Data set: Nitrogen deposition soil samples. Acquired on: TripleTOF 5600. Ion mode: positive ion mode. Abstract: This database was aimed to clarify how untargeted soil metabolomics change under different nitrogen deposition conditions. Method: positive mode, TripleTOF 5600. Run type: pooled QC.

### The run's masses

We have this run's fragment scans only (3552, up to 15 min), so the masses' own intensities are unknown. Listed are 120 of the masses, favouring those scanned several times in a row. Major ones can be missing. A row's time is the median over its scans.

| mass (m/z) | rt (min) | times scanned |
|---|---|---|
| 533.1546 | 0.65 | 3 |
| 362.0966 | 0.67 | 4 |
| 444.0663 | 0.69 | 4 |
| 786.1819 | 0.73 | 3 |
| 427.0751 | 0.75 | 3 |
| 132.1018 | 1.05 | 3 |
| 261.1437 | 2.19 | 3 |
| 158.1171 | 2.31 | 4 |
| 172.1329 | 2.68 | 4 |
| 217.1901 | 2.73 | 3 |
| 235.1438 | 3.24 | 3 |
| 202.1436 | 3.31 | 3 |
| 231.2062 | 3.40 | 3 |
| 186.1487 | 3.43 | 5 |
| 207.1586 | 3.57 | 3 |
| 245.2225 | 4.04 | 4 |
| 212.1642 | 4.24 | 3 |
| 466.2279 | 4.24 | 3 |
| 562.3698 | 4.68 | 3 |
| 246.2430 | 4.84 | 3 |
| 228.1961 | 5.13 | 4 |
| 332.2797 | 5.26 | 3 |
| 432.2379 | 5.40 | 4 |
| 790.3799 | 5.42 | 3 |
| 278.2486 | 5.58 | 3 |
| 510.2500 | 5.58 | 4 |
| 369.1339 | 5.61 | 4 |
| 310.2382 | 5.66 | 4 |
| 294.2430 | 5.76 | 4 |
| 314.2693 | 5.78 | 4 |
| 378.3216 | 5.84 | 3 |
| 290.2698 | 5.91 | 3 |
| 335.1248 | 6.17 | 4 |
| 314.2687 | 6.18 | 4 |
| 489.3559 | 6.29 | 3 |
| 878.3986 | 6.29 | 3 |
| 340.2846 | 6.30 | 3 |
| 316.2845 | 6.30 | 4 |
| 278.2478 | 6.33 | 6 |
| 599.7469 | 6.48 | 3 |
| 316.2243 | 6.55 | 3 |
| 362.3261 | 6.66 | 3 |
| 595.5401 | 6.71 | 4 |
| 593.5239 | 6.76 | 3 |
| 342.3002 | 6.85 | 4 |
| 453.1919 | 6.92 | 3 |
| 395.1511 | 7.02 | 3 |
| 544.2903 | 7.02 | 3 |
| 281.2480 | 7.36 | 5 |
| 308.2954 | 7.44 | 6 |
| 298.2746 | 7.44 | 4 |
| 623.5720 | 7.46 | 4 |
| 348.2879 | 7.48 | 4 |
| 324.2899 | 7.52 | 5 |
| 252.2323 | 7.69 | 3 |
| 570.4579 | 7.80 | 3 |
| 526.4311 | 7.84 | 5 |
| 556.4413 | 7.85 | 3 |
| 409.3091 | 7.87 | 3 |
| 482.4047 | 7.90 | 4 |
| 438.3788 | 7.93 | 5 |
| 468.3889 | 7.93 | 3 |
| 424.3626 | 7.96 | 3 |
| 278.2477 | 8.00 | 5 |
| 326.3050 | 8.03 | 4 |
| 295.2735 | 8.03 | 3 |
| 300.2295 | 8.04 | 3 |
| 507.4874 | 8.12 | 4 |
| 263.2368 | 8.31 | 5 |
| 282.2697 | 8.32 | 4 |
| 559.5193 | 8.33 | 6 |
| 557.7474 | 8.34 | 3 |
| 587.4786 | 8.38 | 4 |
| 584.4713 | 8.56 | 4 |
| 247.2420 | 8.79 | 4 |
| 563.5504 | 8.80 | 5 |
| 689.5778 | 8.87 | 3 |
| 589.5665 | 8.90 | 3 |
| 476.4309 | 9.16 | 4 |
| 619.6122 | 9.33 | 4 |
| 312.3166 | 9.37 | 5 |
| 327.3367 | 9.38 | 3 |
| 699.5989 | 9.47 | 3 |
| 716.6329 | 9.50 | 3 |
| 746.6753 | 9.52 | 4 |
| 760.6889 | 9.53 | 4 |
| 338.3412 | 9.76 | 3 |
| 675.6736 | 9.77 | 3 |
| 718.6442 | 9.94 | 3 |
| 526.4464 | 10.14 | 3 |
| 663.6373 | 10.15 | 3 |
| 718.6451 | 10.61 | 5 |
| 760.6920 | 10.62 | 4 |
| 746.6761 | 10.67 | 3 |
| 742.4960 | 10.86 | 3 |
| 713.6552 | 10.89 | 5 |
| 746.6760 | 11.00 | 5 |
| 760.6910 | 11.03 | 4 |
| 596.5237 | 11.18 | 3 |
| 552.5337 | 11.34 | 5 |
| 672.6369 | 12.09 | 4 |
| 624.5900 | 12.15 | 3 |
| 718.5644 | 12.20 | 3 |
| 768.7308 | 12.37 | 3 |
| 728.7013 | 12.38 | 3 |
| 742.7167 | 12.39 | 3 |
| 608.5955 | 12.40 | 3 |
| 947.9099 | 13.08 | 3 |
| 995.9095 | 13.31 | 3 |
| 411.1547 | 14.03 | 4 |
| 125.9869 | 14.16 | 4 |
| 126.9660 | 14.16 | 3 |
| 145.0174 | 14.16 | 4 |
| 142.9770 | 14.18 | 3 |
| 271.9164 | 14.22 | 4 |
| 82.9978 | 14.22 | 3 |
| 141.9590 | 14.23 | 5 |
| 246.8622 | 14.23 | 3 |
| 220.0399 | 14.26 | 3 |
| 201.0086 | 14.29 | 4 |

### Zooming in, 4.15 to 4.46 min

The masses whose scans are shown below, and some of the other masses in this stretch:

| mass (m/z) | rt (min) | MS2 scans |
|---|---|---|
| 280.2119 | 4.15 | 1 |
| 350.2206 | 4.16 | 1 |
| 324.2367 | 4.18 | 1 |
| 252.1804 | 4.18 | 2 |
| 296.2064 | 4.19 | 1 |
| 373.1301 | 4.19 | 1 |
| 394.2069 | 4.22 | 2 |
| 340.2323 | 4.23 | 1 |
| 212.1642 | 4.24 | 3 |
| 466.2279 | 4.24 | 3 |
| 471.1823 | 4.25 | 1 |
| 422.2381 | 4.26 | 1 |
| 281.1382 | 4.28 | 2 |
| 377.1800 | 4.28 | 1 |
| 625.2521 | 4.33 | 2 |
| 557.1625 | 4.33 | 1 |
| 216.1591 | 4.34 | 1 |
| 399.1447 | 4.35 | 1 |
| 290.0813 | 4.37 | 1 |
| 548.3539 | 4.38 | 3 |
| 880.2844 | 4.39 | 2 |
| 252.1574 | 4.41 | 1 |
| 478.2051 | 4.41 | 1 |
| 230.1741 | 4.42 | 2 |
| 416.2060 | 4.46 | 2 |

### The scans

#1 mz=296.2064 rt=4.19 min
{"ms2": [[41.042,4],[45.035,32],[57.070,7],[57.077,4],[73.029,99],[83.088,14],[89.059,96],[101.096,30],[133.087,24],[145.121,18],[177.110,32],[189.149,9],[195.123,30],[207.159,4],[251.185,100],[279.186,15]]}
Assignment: C13H30NO6+; most likely C13H26O6 as [M+NH4]+. No structure assigned. Confidence 0.91.
Assigned peaks:
- m/z 57.070 C4H9+
- m/z 73.029 C3H5O2+
- m/z 89.059 C4H9O2+
- m/z 101.096 C6H13O+ (loss of C7H17NO5)
- m/z 133.087 C6H13O3+ (loss of C7H17NO3)
- m/z 145.121 C8H17O2+ (loss of C5H13NO4)
- m/z 189.149 C10H21O3+ (loss of C3H9NO3)
- m/z 195.123 C8H19O5+ (loss of C5H11NO)
- m/z 207.159 C10H23O4+ (loss of C3H7NO2)
- m/z 251.185 C12H27O5+ (loss of CH3NO)
Ranked candidates for C13H26O6 [M+NH4]+:
- CCCCOCCOCCOCCOCCOC=O (in silico), p=22%
- something else, p=78%

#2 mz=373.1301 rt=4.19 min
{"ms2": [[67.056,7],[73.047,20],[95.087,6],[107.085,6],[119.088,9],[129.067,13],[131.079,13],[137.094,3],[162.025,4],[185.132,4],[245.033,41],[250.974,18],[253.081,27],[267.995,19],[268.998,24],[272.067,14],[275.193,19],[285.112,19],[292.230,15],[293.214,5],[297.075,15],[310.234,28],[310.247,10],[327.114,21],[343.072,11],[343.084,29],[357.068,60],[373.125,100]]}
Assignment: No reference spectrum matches. Formula: undetermined. By mass alone: 95.087 C7H11+.

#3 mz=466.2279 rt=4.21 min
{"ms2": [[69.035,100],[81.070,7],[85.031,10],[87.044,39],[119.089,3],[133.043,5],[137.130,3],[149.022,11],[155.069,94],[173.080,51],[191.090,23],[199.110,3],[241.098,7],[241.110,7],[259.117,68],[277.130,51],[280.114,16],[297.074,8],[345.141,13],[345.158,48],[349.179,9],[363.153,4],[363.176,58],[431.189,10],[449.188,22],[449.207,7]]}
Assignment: Ion formula C20H36NO11+; adduct and structure open. Confidence 1.00. Class: Carboxylic acids and derivatives.
Assigned peaks:
- m/z 69.035 C4H5O+
- m/z 81.070 C6H9+
- m/z 87.044 C4H7O2+
- m/z 149.022 C8H5O3+
- m/z 155.069 C8H11O3+
- m/z 173.080 C8H13O4+
- m/z 191.090 C8H15O5+
- m/z 259.117 C12H19O6+
- m/z 277.130 C12H21O7+ (loss of C8H15NO4)
- m/z 345.141 C12H25O11+ (loss of C8H11N)
- m/z 431.189 C20H31O10+ (loss of H2O + NH3)

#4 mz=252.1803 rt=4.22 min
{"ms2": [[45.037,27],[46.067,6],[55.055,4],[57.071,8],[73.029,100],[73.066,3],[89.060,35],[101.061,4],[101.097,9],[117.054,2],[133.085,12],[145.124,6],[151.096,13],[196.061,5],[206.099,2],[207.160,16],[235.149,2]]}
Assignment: Tentatively 2-[2-(2-butoxyethoxy)ethoxy]ethyl formate, CCCCOCCOCCOCCOC=O or a related isomer (C11H22O5, [M+NH4]+). Confidence 0.52. Class: Carboxylic acids and derivatives.
Assigned peaks:
- m/z 57.071 C4H9+ (loss of C7H17NO5)
- m/z 73.029 C3H5O2+
- m/z 89.060 C4H9O2+ (loss of C7H17NO3)
- m/z 101.061 C5H9O2+
- m/z 101.097 C6H13O+ (loss of C5H13NO4)
- m/z 133.085 C6H13O3+ (loss of C5H13NO2)
- m/z 145.124 C8H17O2+ (loss of C3H9NO3)
- m/z 151.096 C6H15O4+ (loss of C5H11NO)
- m/z 207.160 C10H23O4+ (loss of CH3NO)
Ranked candidates for C11H22O5 [M+NH4]+:
- 2-[2-(2-butoxyethoxy)ethoxy]ethyl formate, CCCCOCCOCCOCCOC=O, p=42%
- something else, p=58%

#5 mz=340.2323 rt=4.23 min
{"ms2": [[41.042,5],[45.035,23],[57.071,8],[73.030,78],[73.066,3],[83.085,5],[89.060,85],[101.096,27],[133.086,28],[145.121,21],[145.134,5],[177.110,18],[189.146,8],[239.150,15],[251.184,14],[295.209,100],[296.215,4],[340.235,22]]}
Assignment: C15H34NO7+; most likely C15H30O7 as [M+NH4]+. No structure assigned. Confidence 0.92.
Assigned peaks:
- m/z 57.071 C4H9+
- m/z 73.030 C3H5O2+
- m/z 83.085 C6H11+
- m/z 89.060 C4H9O2+
- m/z 101.096 C6H13O+
- m/z 133.086 C6H13O3+
- m/z 239.150 C10H23O6+ (loss of C5H11NO)
- m/z 251.184 C12H27O5+ (loss of C3H7NO2)
- m/z 295.209 C14H31O6+ (loss of CH3NO)
- m/z 340.235 C15H34NO7+ (precursor)
Ranked candidates for C15H30O7 [M+NH4]+:
- CCCCOCCOCCOCCOCCOCCOC=O (in silico), p=23%
- something else, p=77%

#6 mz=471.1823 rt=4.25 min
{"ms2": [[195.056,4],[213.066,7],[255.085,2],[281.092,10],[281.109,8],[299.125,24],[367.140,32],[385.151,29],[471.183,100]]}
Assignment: [M+Na]+ of C20H32O11, probably CC(O)CC(=O)OC(C)CC(=O)OC(C)CC(=O)OC(C)CC(=O)OC(C)CC(=O)O. Confidence 0.71. Class: Carboxylic acids and derivatives. A better scan would help confirm this.
Assigned peaks:
- m/z 385.151 C18H25O9+
- m/z 471.183 C20H32NaO11+ (precursor)
Ranked candidates for C20H32O11 [M+Na]+:
- CC(O)CC(=O)OC(C)CC(=O)OC(C)CC(=O)OC(C)CC(=O)OC(C)CC(=O)O, p=71%
- something else, p=29%

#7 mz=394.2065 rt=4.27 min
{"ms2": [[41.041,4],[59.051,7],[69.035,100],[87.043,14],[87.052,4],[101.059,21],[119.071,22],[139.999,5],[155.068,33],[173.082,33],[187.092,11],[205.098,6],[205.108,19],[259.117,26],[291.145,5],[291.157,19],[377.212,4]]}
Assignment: C17H32NO9+; most likely C17H28O9 as [M+NH4]+. No structure assigned. Confidence 0.95. Class: Carboxylic acids and derivatives.
Assigned peaks:
- m/z 69.035 C4H5O+
- m/z 101.059 C5H9O2+
- m/z 119.071 C5H11O3+
- m/z 173.082 C8H13O4+
- m/z 205.108 C9H17O5+ (loss of C8H15NO4)
- m/z 259.117 C12H19O6+ (loss of C5H13NO3)
- m/z 291.145 C13H23O7+ (loss of C4H9NO2)
Ranked candidates for C17H28O9 [M+NH4]+:
- COC(=O)CC(C)OC(=O)CC(C)OC(=O)CC(C)OC(=O)CC(C)O (in silico), p=18%
- something else, p=82%

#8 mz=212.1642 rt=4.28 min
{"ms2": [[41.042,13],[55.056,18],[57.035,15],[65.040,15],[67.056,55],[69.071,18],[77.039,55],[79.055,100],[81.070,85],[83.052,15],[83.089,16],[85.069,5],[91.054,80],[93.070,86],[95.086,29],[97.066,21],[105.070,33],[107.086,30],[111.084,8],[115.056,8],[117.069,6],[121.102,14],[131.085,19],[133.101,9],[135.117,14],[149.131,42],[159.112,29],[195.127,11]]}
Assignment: Ion formula C12H22NO2+; adduct and structure open. Confidence 1.00.
Assigned peaks:
- m/z 65.040 C5H5+ (loss of C7H17NO2)
- m/z 67.056 C5H7+ (loss of C7H15NO2)
- m/z 69.071 C5H9+ (loss of C7H13NO2)
- m/z 77.039 C6H5+
- m/z 79.055 C6H7+ (loss of C6H15NO2)
- m/z 81.070 C6H9+ (loss of C6H13NO2)
- m/z 91.054 C7H7+
- m/z 93.070 C7H9+ (loss of C5H13NO2)
- m/z 95.086 C7H11+ (loss of C5H11NO2)
- m/z 97.066 C6H9O+ (loss of C6H13NO)
- m/z 105.070 C8H9+
- m/z 107.086 C8H11+ (loss of C4H11NO2)
- m/z 117.069 C9H9+
- m/z 121.102 C9H13+ (loss of C3H9NO2)
- m/z 131.085 C10H11+
- m/z 133.101 C10H13+
- m/z 135.117 C10H15+ (loss of C2H7NO2)
- m/z 149.131 C11H17+ (loss of CH5NO2)

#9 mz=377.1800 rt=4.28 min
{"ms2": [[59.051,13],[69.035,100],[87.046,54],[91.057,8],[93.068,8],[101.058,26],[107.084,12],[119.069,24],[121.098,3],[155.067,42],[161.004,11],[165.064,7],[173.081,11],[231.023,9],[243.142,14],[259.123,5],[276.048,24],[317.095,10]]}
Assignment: Elutes with scan 7, and the two masses fit one molecule, C17H28O9, as [M+NH4]+ there and [M+H]+ here. That would make the ion C17H29O9+.

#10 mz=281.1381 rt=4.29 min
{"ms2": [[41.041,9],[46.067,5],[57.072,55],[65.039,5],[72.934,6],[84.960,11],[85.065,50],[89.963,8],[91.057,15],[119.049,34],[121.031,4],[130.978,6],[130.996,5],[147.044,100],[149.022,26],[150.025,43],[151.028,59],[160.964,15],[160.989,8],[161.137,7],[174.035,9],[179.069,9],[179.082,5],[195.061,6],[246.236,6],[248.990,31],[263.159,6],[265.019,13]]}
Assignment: C15H21O5+; most likely C15H20O5 as [M+H]+. No structure assigned.

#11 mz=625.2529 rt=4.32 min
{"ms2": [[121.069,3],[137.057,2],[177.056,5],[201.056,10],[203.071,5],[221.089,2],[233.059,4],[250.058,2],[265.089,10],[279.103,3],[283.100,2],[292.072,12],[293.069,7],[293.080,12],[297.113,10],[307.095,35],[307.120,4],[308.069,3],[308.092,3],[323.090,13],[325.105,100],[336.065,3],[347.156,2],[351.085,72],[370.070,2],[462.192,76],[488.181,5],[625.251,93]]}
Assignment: Likely Grossamide or its isomer, COc1cc(C2Oc3c(OC)cc(C=CC(=O)NCCc4ccc(O)cc4)cc3C2C(=O)NCCc2ccc(O)cc2)ccc1O or a close isomer (C36H36N2O8, [M+H]+). Confidence 0.83. Class: 2-arylbenzofuran flavonoids.
Assigned peaks:
- m/z 177.056 C10H9O3+
- m/z 201.056 C12H9O3+
- m/z 203.071 C12H11O3+
- m/z 233.059 C16H9O2+
- m/z 293.080 C18H13O4+
- m/z 297.113 C18H17O4+
- m/z 462.192 C27H28NO6+ (loss of C9H9NO2)
- m/z 625.251 C36H37N2O8+ (precursor)
Ranked candidates for C36H36N2O8 [M+H]+:
- Grossamide or its isomer, COc1cc(C2Oc3c(OC)cc(C=CC(=O)NCCc4ccc(O)cc4)cc3C2C(=O)NCCc2ccc(O)cc2)ccc1O, p=35%
- COc1cc(C=C(C(=O)NCCc2ccc(O)cc2)C(=Cc2ccc(O)c(OC)c2)C(=O)NCCc2ccc(O)cc2)ccc1O, p=5%
- COc1cc(O)cc(C2Oc3c(OC)cc(C=CC(=O)NCCc4ccc(O)cc4)cc3C2C(=O)NCCc2ccc(O)cc2)c1, p=3%
- something else, p=57%

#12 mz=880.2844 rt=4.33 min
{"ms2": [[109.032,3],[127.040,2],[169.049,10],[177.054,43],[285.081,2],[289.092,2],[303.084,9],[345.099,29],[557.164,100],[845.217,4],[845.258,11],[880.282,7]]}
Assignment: Tentatively COc1cc(C=CC(=O)OCC2OC(COC(C)=O)(OC3OC(COC(C)=O)C(OC(C)=O)C(O)C3OC(C)=O)C(OC(=O)C=Cc3ccc(O)c(OC)c3)C2O)ccc1O or a related isomer (C40H46O21, [M+NH4]+). Confidence 0.54. Class: Carboxylic acids and derivatives.
Assigned peaks:
- m/z 169.049 C8H9O4+
- m/z 177.054 C10H9O3+
- m/z 303.084 C16H15O6+
- m/z 345.099 C18H17O7+
- m/z 557.164 C28H29O12+
- m/z 845.258 C40H45O20+ (loss of H2O + NH3)
- m/z 880.282 C40H50NO21+ (precursor)

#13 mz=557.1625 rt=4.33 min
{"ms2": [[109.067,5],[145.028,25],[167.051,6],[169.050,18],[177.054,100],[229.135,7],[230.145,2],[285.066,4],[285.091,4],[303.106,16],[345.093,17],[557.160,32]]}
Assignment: C28H29O12+; most likely C28H30O13 as [M+H-H2O]+. No structure assigned. A better scan would help confirm this. Confidence 0.72.
Assigned peaks:
- m/z 145.028 C9H5O2+
- m/z 169.050 C8H9O4+
- m/z 177.054 C10H9O3+
- m/z 303.106 C13H19O8+
- m/z 345.093 C25H13O2+
- m/z 557.160 C28H29O12+ (precursor)

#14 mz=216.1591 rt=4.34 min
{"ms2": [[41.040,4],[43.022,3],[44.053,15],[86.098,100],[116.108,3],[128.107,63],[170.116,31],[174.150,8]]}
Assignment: Level 2: Ethyl 3-(N-butylacetamido)propionate | C11H21NO3 | [M+H]+ | CCCCN(CCC(=O)OCC)C(C)=O. Compound class: Carboxylic acids and derivatives.
Assigned peaks:
- m/z 86.098 C5H12N+ (loss of C6H10O3)
- m/z 116.108 C6H14NO+ (loss of C5H8O2)
- m/z 128.107 C7H14NO+ (loss of C4H8O2)
- m/z 174.150 C9H20NO2+ (loss of C2H2O)

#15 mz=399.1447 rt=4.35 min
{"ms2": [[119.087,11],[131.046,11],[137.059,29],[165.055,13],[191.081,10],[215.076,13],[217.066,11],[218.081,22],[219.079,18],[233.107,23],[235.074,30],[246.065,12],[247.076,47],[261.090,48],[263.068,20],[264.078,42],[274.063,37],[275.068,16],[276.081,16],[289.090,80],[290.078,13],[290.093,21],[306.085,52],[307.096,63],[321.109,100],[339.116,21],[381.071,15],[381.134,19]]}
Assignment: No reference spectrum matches. Ranked ion formulas (unconfirmed): C21H18F3N4O+, score 0.54; C23H19N4O3+, score 0.10. Top candidate: [M+H]+ of C21H17F3N4O. If C21H18F3N4O+: fragment formulas: 381.134 C21H16F3N4+, 276.081 C18H11FNO+, 261.090 C16H12F3+, 246.065 C15H8N3O+, 235.074 C14H10F3+, 218.081 C10H11F3NO+, 217.066 C16H9O+, 191.081 C8H10F3N2+. Mass differences fit H2O to 381.134.

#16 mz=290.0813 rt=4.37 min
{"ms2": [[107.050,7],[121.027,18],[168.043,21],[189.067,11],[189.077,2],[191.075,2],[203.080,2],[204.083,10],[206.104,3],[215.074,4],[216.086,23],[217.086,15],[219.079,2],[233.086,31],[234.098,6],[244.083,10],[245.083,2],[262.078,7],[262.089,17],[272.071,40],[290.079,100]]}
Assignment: [M+H]+ of C18H11NO3; best candidate, uncertain: 2-(3-Hydroxyquinolin-2-yl)indene-1,3-dione, O=C1c2ccccc2C(=O)C1c1nc2ccccc2cc1O.

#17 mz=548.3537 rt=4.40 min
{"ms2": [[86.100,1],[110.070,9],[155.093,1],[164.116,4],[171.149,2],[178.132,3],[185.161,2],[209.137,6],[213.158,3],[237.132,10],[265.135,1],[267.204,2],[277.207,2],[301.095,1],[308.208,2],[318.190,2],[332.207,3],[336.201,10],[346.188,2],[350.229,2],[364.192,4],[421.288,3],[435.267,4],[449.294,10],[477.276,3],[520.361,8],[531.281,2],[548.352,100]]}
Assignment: C27H46N7O5+; most likely C27H45N7O5 as [M+H]+. No structure assigned. A better scan would help confirm this. Confidence 0.74.
Assigned peaks:
- m/z 110.070 C5H8N3+
- m/z 155.093 C6H11N4O+
- m/z 171.149 C9H19N2O+
- m/z 265.135 C17H17N2O+
- m/z 308.208 C15H26N5O2+
- m/z 346.188 C17H24N5O3+
- m/z 350.229 C16H28N7O2+ (loss of C11H18O3)
- m/z 520.361 C26H46N7O4+ (loss of CO)
- m/z 548.352 C27H46N7O5+ (precursor)

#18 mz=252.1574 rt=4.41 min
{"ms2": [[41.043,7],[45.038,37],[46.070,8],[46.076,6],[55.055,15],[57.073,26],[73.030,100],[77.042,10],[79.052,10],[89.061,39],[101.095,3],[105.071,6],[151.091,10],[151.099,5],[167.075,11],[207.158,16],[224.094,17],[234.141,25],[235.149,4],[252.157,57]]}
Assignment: Ion formula C12H23NNaO3+; adduct and structure open. This ion alone may not settle the call. Much of the strong signal is not assigned to this ion.

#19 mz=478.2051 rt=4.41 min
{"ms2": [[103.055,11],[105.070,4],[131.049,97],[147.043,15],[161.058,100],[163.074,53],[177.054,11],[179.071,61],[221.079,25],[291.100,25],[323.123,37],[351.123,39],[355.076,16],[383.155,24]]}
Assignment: Ion formula C24H32NO9+; adduct and structure open. Confidence 0.99.
Assigned peaks:
- m/z 103.055 C8H7+
- m/z 105.070 C8H9+
- m/z 131.049 C9H7O+
- m/z 147.043 C9H7O2+
- m/z 163.074 C10H11O2+
- m/z 177.054 C10H9O3+
- m/z 179.071 C10H11O3+
- m/z 351.123 C21H19O5+

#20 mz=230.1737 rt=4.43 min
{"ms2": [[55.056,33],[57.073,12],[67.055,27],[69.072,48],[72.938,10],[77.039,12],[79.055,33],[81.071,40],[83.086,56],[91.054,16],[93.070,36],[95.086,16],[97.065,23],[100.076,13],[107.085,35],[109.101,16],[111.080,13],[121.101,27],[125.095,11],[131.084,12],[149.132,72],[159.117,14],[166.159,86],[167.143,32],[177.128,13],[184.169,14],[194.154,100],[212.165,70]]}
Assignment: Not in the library, but it fragments like Dodecanedioic acid (O=C(O)CCCCCCCCCCC(=O)O) offset by -0.9840 = +HN -O. (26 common, 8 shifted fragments) Ion C12H24NO3+, neutral C12H23NO3. Likely change: O replaced by NH (such as acid to amide). The formula is firmer than the structure.
Assigned peaks:
- m/z 67.055 C5H7+ (loss of C7H17NO3)
- m/z 79.055 C6H7+
- m/z 81.071 C6H9+ (loss of C6H15NO3)
- m/z 83.086 C6H11+ (loss of C6H13NO3)
- m/z 91.054 C7H7+
- m/z 93.070 C7H9+
- m/z 95.086 C7H11+ (loss of C5H13NO3)
- m/z 97.065 C6H9O+ (loss of C6H15NO2)
- m/z 100.076 C5H10NO+ (loss of C7H14O2)
- m/z 107.085 C8H11+
- m/z 109.101 C8H13+ (loss of C4H11NO3)
- m/z 111.080 C7H11O+ (loss of C5H13NO2)
- m/z 121.101 C9H13+
- m/z 125.095 C8H13O+ (loss of C4H11NO2)
- m/z 131.084 C10H11+
- m/z 149.132 C11H17+
- m/z 159.117 C12H15+
- m/z 166.159 C11H20N+ (loss of CH2O2 + H2O)
- m/z 167.143 C11H19O+ (loss of CH5NO2)
- m/z 177.128 C12H17O+ (loss of 2 H2O + NH3)
- m/z 184.169 C11H22NO+ (loss of CH2O2)
- m/z 194.154 C12H20NO+ (loss of 2 H2O)
- m/z 212.165 C12H22NO2+ (loss of H2O)

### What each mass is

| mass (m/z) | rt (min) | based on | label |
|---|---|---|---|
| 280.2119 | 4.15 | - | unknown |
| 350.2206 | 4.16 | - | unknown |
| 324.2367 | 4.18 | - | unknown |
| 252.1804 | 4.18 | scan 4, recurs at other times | tentatively 2-[2-(2-butoxyethoxy)ethoxy]ethyl formate or an isomer, C11H22O5 [M+NH4]+, usually a lab contaminant (perhaps background, or a peak's tail) |
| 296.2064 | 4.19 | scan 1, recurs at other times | probably C13H26O6 [M+NH4]+ (perhaps background, or a peak's tail) |
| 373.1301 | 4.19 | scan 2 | unknown |
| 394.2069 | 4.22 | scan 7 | probably C17H28O9 [M+NH4]+ |
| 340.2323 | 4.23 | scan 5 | probably C15H30O7 [M+NH4]+ |
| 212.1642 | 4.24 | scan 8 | C12H22NO2+ |
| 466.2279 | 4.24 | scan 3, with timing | probably [M+NH4]+ of the molecule that gives 471.1823 (C20H32O11) |
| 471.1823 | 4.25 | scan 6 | likely CC(O)CC(=O)OC(C)CC(=O)OC(C)CC(=O)OC(C)CC(=O)OC(C)CC(=O)O, C20H32O11 [M+Na]+ |
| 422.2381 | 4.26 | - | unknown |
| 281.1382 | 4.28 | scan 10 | probably C15H20O5 [M+H]+ |
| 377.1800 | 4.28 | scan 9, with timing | probably [M+H]+ of the molecule that gives 394.2069 (C17H28O9) |
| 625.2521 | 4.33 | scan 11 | likely Grossamide or its isomer, C36H36N2O8 [M+H]+ |
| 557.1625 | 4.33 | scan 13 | probably C28H30O13 [M+H-H2O]+ |
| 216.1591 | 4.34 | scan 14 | putatively Ethyl 3-(N-butylacetamido)propionate, C11H21NO3 [M+H]+ |
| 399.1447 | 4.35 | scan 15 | unknown |
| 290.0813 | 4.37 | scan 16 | tentatively 2-(3-Hydroxyquinolin-2-yl)indene-1,3-dione, C18H11NO3 [M+H]+ |
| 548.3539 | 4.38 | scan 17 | probably C27H45N7O5 [M+H]+ |
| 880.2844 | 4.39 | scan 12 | tentatively COc1cc(C=CC(=O)OCC2OC(COC(C)=O)(OC3OC(COC(C)=O)C(OC(C)=O)C(O)C3OC(C)=O)C(OC(=O)C=Cc3ccc(O)c(OC)c3)C2O)ccc1O or an isomer, C40H46O21 [M+NH4]+ |
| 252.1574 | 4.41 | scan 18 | probably C12H23NNaO3+ (the spectrum may be mixed) |
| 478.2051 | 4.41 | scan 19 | C24H32NO9+ |
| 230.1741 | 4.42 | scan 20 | C12H24NO3+ |
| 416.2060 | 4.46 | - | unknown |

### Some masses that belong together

- At 4.22 min, 2 masses probably come from one molecule, C17H28O9: 394.2069 [M+NH4]+ and 377.1800 [M+H]+.
- At 4.25 min, 2 masses probably come from one molecule, likely CC(O)CC(=O)OC(C)CC(=O)OC(C)CC(=O)OC(C)CC(=O)OC(C)CC(=O)O (C20H32O11): 471.1823 [M+Na]+ and 466.2279 [M+NH4]+.